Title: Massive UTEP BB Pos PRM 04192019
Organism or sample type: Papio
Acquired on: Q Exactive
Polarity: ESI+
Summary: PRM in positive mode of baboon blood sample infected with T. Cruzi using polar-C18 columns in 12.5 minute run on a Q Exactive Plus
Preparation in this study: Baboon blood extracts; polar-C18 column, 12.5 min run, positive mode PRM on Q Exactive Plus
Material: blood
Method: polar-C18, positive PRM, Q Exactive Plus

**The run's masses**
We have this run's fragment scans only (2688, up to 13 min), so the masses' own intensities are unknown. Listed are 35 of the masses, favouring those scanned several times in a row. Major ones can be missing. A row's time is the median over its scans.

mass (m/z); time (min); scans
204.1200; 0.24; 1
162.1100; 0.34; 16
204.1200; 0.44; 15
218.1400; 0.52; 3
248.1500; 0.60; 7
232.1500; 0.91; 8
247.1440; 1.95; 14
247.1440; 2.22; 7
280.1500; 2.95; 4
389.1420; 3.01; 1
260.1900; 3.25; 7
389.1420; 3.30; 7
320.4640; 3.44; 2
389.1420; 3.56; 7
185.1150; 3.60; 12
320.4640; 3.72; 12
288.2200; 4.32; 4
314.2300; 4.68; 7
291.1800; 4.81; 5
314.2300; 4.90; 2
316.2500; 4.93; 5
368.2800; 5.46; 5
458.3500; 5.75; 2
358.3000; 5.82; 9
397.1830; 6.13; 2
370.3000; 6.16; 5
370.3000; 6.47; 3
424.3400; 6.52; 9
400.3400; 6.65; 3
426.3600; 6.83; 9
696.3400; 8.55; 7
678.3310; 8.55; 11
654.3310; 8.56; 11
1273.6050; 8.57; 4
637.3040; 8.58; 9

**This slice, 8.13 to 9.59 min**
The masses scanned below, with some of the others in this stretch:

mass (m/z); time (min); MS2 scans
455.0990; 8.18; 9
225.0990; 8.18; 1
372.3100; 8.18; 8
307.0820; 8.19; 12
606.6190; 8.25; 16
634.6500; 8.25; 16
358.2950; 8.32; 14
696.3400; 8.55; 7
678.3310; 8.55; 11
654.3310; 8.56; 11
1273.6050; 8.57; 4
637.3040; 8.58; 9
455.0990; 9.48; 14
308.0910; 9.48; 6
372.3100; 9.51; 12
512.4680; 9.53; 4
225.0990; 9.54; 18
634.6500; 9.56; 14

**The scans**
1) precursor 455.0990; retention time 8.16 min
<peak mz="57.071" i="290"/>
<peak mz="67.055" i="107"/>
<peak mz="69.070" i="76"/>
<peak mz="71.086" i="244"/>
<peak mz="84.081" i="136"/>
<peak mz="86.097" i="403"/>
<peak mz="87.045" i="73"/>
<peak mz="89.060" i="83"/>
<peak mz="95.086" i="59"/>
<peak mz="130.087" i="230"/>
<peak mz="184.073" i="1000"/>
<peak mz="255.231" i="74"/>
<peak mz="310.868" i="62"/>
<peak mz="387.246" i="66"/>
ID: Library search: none. Formula: undetermined. By mass alone: 95.086 C7H11+, 89.060 C4H9O2+, 87.045 C4H7O2+, 86.097 C5H12N+, 84.081 C5H10N+, 71.086 C5H11+, 69.070 C5H9+, 67.055 C5H7+, 57.071 C4H9+.

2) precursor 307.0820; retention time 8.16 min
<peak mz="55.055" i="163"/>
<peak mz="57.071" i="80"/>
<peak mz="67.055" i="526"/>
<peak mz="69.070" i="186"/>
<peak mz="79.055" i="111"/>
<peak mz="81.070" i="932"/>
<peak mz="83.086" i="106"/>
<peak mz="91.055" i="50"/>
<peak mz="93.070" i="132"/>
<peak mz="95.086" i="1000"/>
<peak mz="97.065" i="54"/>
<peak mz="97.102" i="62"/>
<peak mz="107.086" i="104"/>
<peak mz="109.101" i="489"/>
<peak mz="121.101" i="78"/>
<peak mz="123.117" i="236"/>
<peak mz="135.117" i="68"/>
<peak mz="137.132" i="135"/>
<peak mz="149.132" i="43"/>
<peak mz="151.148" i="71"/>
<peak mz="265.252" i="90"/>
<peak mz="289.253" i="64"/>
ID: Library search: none. Ranked ion formulas (unconfirmed): C15H15O7+, score 0.65. Assuming C15H15O7+: assigned product ions: 107.086 C8H11+, 97.065 C6H9O+, 95.086 C7H11+, 93.070 C7H9+, 91.055 C7H7+, 81.070 C6H9+, 79.055 C6H7+, 69.070 C5H9+, 67.055 C5H7+, 57.071 C4H9+, 55.055 C4H7+.

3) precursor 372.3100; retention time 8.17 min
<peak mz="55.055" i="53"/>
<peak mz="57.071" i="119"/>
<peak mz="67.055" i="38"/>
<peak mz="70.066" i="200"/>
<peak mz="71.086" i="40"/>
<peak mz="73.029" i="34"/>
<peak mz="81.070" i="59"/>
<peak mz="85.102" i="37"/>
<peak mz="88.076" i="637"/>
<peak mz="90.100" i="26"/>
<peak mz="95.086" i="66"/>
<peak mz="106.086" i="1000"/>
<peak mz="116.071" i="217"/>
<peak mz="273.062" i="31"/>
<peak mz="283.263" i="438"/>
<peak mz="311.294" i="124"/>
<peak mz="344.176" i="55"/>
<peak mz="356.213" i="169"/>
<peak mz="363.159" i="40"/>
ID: Tentative composition C21H42NO4+. A better scan would help confirm this.
Fragment ions: 311.294: C20H39O2+ (loss of CH3NO2); 283.263: C18H35O2+ (loss of C3H7NO2); 95.086: C7H11+; 81.070: C6H9+; 71.086: C5H11+; 57.071: C4H9+; 55.055: C4H7+

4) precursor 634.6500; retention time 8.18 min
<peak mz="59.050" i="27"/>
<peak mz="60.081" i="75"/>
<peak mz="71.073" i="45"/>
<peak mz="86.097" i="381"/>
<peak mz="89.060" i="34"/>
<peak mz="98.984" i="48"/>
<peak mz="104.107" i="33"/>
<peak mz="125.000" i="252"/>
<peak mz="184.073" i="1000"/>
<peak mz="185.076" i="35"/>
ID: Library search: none. Formula: undetermined. By mass alone: 86.097 C5H12N+, 60.081 C3H10N+.

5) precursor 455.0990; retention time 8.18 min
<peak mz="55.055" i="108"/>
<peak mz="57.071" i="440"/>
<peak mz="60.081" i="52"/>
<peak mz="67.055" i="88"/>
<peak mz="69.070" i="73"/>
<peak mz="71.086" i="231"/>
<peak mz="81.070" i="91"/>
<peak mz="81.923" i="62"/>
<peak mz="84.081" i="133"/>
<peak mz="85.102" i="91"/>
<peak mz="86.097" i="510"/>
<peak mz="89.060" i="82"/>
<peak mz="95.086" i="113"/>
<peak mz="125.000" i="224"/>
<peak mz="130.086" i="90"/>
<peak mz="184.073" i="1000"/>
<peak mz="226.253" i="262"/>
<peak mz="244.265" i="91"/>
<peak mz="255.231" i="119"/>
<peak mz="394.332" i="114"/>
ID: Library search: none. Formula: undetermined. By mass alone: 95.086 C7H11+, 89.060 C4H9O2+, 86.097 C5H12N+, 85.102 C6H13+, 84.081 C5H10N+, 81.070 C6H9+, 71.086 C5H11+, 69.070 C5H9+, 67.055 C5H7+, 60.081 C3H10N+, 57.071 C4H9+, 55.055 C4H7+.

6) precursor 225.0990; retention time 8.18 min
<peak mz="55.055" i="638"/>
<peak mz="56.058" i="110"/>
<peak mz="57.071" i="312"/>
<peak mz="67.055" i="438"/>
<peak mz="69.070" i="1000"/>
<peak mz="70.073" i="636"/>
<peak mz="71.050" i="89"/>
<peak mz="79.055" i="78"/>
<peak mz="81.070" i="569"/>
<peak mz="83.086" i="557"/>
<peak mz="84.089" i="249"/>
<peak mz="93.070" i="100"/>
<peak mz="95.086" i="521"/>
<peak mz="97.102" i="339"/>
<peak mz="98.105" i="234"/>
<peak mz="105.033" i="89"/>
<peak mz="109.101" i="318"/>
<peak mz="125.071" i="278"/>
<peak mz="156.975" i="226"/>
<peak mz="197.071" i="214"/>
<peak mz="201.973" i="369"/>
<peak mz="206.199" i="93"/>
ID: Likely inorganic or metal-containing ion. A better scan would help confirm this.

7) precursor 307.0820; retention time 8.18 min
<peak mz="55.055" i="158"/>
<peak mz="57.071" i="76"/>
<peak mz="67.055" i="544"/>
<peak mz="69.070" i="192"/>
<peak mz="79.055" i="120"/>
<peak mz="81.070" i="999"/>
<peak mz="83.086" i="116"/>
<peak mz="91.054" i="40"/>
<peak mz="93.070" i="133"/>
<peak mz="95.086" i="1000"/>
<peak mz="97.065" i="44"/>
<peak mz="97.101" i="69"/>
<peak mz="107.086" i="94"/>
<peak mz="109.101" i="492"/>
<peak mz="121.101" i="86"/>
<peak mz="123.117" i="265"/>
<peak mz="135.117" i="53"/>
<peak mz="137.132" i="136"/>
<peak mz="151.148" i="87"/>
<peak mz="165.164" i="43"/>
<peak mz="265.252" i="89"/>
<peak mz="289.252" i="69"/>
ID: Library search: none. Ranked ion formulas (unconfirmed): C15H15O7+, score 0.63. Assuming C15H15O7+: peaks explained: 107.086 C8H11+, 97.065 C6H9O+, 95.086 C7H11+, 93.070 C7H9+, 91.054 C7H7+, 81.070 C6H9+, 79.055 C6H7+, 69.070 C5H9+, 67.055 C5H7+, 57.071 C4H9+, 55.055 C4H7+.

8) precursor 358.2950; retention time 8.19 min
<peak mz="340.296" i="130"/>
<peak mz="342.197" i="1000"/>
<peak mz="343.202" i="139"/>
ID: Composition C20H40NO4+; not identified further. A better scan would help confirm this.

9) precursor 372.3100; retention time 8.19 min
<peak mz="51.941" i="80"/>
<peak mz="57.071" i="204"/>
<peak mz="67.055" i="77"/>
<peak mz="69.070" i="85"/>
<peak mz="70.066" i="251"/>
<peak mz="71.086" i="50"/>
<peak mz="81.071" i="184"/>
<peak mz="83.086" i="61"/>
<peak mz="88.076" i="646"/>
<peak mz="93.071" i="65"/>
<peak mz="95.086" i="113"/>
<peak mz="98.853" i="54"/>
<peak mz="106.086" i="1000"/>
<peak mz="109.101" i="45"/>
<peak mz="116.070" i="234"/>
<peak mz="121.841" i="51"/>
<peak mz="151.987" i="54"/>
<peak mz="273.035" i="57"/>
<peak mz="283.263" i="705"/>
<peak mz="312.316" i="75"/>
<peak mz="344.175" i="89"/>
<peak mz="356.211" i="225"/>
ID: Tentative composition C21H42NO4+. A better scan would help confirm this.
Fragment ions: 283.263: C18H35O2+ (loss of C3H7NO2); 109.101: C8H13+; 95.086: C7H11+; 93.071: C7H9+; 83.086: C6H11+; 81.071: C6H9+; 71.086: C5H11+; 69.070: C5H9+; 67.055: C5H7+; 57.071: C4H9+

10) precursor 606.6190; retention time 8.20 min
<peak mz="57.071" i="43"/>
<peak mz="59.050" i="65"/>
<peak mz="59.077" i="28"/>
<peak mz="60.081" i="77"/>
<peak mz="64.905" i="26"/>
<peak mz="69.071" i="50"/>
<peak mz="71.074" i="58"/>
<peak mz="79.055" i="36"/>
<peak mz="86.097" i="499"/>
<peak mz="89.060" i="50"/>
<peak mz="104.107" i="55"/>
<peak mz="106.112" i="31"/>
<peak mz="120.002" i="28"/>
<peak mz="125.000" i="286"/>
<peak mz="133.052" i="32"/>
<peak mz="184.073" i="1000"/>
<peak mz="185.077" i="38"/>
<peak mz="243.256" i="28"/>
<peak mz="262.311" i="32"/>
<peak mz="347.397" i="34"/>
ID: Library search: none. Formula: undetermined. By mass alone: 104.107 C5H14NO+, 86.097 C5H12N+, 69.071 C5H9+, 60.081 C3H10N+, 59.050 C3H7O+.

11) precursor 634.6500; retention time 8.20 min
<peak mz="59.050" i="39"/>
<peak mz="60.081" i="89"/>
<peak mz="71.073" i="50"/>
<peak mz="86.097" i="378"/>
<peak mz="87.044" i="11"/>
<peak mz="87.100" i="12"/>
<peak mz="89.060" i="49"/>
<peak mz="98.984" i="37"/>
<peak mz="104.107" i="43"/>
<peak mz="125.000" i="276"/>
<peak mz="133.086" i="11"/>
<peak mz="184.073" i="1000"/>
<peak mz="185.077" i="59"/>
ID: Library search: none. Formula: undetermined. By mass alone: 86.097 C5H12N+, 60.081 C3H10N+.

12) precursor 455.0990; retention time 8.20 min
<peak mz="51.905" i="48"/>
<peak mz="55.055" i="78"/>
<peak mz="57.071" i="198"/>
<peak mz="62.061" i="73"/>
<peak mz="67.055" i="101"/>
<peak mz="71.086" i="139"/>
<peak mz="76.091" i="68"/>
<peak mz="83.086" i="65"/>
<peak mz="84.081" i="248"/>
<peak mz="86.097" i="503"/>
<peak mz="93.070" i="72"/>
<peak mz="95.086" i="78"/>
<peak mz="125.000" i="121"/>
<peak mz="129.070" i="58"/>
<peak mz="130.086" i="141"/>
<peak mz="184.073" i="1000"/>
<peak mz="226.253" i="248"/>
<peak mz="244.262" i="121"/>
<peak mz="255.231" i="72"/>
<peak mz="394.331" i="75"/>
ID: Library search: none. Formula: undetermined. By mass alone: 129.070 C10H9+, 95.086 C7H11+, 93.070 C7H9+, 86.097 C5H12N+, 84.081 C5H10N+, 83.086 C6H11+, 71.086 C5H11+, 67.055 C5H7+, 62.061 C2H8NO+, 57.071 C4H9+, 55.055 C4H7+. Possible markers: 84.081 (lysine or pipecolate immonium).

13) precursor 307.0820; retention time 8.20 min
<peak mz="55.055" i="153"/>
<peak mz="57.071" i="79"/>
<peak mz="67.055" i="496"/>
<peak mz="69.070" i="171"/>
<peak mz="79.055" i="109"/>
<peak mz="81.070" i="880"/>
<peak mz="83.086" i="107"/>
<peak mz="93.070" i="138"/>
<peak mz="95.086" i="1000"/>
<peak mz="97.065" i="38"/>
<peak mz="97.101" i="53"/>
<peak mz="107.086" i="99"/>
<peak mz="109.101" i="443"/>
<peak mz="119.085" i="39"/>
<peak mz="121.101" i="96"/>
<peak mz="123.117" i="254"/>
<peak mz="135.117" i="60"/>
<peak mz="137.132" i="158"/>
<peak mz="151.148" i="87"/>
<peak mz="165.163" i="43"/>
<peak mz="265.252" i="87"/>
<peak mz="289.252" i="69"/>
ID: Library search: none. Ranked ion formulas (unconfirmed): C15H15O7+, score 0.61. Assuming C15H15O7+: assigned ions: 107.086 C8H11+, 95.086 C7H11+, 93.070 C7H9+, 81.070 C6H9+, 79.055 C6H7+, 69.070 C5H9+, 67.055 C5H7+, 57.071 C4H9+, 55.055 C4H7+.

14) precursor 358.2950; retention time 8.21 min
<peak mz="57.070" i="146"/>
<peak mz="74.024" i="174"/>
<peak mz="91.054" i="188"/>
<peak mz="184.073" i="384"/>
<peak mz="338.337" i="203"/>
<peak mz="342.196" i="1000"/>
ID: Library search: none. Formula: undetermined. By mass alone: 91.054 C7H7+, 74.024 C2H4NO2+, 57.070 C4H9+. Possible markers: 91.054 (benzyl or tropylium).

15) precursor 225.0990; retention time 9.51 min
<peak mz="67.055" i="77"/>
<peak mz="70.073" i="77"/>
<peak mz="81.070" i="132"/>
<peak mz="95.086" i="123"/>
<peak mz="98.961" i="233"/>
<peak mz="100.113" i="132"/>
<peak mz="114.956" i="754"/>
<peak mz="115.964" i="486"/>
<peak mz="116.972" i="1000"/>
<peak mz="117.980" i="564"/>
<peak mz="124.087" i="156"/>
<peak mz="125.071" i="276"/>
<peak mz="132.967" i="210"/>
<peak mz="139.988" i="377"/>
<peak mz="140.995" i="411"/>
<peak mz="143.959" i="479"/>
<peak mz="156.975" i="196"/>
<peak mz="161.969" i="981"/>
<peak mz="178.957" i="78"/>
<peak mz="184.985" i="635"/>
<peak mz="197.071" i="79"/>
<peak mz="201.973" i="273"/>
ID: Likely inorganic or metal-containing ion. A better scan would help confirm this.

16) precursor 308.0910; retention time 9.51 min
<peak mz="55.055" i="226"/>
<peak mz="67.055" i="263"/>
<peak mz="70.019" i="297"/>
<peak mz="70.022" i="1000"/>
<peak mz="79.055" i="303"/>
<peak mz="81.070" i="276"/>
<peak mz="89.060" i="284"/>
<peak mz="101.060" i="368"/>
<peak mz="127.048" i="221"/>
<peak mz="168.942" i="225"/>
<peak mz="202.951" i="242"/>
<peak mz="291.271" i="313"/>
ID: Tentative composition C18H14NO4+. A better scan would help confirm this.

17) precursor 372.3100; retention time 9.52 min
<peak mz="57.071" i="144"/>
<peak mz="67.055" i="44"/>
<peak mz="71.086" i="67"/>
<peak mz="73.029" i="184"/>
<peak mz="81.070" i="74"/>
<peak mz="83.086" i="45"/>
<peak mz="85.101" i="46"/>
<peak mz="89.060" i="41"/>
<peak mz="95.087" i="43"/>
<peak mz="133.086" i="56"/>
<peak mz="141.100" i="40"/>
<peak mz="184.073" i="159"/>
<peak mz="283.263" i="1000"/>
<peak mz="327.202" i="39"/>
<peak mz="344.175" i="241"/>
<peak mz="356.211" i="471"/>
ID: Tentative composition C21H42NO4+.
Fragment ions: 283.263: C18H35O2+ (loss of C3H7NO2); 95.087: C7H11+; 85.101: C6H13+; 83.086: C6H11+; 81.070: C6H9+; 73.029: C3H5O2+; 71.086: C5H11+; 67.055: C5H7+; 57.071: C4H9+

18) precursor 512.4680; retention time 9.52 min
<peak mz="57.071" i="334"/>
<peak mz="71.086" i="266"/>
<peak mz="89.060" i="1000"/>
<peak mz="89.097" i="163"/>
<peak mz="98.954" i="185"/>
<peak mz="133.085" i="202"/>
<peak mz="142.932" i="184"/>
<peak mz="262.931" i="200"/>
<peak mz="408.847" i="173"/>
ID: Tentative composition C31H62NO4+.
Fragment ions: 89.097: C5H13O+; 71.086: C5H11+; 57.071: C4H9+

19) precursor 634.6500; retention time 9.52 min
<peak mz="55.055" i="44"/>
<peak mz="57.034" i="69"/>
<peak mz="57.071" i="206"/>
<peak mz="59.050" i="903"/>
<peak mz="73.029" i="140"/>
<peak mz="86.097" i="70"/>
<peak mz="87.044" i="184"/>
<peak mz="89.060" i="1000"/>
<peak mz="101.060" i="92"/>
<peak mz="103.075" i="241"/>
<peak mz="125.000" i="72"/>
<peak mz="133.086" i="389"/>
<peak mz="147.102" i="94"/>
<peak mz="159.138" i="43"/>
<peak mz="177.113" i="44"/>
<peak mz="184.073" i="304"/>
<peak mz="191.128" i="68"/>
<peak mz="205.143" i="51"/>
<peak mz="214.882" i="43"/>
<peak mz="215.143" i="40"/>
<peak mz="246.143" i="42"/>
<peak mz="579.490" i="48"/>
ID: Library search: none. Formula: undetermined. By mass alone: 89.060 C4H9O2+, 87.044 C4H7O2+, 86.097 C5H12N+, 73.029 C3H5O2+, 59.050 C3H7O+, 57.071 C4H9+, 57.034 C3H5O+. Possible markers: 89.060 (polyethylene glycol unit).

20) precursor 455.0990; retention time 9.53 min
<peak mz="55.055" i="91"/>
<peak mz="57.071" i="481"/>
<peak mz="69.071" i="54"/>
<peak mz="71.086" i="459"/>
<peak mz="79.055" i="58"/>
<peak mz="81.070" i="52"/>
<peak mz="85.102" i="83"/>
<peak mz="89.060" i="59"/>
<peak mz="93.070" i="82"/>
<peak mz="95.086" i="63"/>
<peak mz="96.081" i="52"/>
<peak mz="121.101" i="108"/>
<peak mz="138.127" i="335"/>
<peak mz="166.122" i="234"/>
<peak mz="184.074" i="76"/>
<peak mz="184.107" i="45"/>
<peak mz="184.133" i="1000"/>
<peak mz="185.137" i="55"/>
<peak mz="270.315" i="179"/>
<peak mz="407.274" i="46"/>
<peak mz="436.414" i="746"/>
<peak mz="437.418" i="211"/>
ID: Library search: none. Formula: undetermined. By mass alone: 121.101 C9H13+, 96.081 C6H10N+, 95.086 C7H11+, 93.070 C7H9+, 89.060 C4H9O2+, 85.102 C6H13+, 81.070 C6H9+, 79.055 C6H7+, 71.086 C5H11+, 69.071 C5H9+, 57.071 C4H9+, 55.055 C4H7+.

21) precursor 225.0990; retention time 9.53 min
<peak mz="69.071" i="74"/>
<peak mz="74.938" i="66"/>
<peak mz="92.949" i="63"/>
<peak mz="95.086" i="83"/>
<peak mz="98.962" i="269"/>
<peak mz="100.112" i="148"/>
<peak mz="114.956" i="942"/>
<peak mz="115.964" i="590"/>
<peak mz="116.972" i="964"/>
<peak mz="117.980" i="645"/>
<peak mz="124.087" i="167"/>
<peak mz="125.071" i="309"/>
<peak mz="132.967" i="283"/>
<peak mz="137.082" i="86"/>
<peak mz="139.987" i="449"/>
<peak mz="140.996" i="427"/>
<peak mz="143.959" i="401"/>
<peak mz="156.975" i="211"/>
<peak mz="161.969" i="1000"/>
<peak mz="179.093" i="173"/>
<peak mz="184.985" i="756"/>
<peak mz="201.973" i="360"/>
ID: Likely inorganic or metal-containing ion. A better scan would help confirm this.

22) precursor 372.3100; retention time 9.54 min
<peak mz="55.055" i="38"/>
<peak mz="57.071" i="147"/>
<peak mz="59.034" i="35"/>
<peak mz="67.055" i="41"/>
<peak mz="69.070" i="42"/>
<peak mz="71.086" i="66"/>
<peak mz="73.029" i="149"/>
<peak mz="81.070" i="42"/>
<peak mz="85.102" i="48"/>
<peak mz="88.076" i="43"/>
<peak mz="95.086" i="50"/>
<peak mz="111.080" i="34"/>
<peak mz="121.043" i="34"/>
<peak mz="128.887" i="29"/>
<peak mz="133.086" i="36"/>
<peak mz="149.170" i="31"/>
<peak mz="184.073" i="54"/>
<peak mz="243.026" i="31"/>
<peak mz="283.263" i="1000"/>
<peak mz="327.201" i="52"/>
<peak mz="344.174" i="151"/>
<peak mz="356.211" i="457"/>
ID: Tentative composition C21H42NO4+. A better scan would help confirm this.
Fragment ions: 283.263: C18H35O2+ (loss of C3H7NO2); 95.086: C7H11+; 88.076: C4H10NO+; 85.102: C6H13+; 81.070: C6H9+; 73.029: C3H5O2+; 71.086: C5H11+; 69.070: C5H9+; 67.055: C5H7+; 57.071: C4H9+

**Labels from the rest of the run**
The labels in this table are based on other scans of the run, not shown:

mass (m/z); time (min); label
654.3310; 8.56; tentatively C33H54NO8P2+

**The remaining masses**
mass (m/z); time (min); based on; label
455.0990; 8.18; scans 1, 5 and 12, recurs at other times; no label (perhaps background, or a peak's tail)
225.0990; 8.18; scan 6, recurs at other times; probably an inorganic or metal-containing ion (perhaps background, or a peak's tail)
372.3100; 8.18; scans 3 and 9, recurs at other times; tentatively C21H42NO4+ (perhaps background, or a peak's tail)
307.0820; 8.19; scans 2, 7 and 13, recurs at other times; no label (perhaps background, or a peak's tail)
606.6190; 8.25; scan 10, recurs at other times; no label (perhaps background, or a peak's tail)
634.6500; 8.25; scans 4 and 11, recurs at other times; no label (perhaps background, or a peak's tail)
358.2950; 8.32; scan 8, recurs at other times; probably C20H40NO4+ (perhaps background, or a peak's tail)
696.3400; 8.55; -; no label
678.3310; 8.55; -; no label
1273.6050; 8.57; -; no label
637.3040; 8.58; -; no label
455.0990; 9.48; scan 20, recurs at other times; no label (perhaps background, or a peak's tail)
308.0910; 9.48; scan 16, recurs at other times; tentatively C18H14NO4+ (perhaps background, or a peak's tail)
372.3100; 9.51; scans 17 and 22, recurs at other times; tentatively C21H42NO4+ (perhaps background, or a peak's tail)
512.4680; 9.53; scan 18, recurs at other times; tentatively C31H62NO4+ (perhaps background, or a peak's tail)
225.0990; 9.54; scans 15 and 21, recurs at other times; probably an inorganic or metal-containing ion (perhaps background, or a peak's tail)
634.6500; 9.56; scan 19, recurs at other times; no label (perhaps background, or a peak's tail)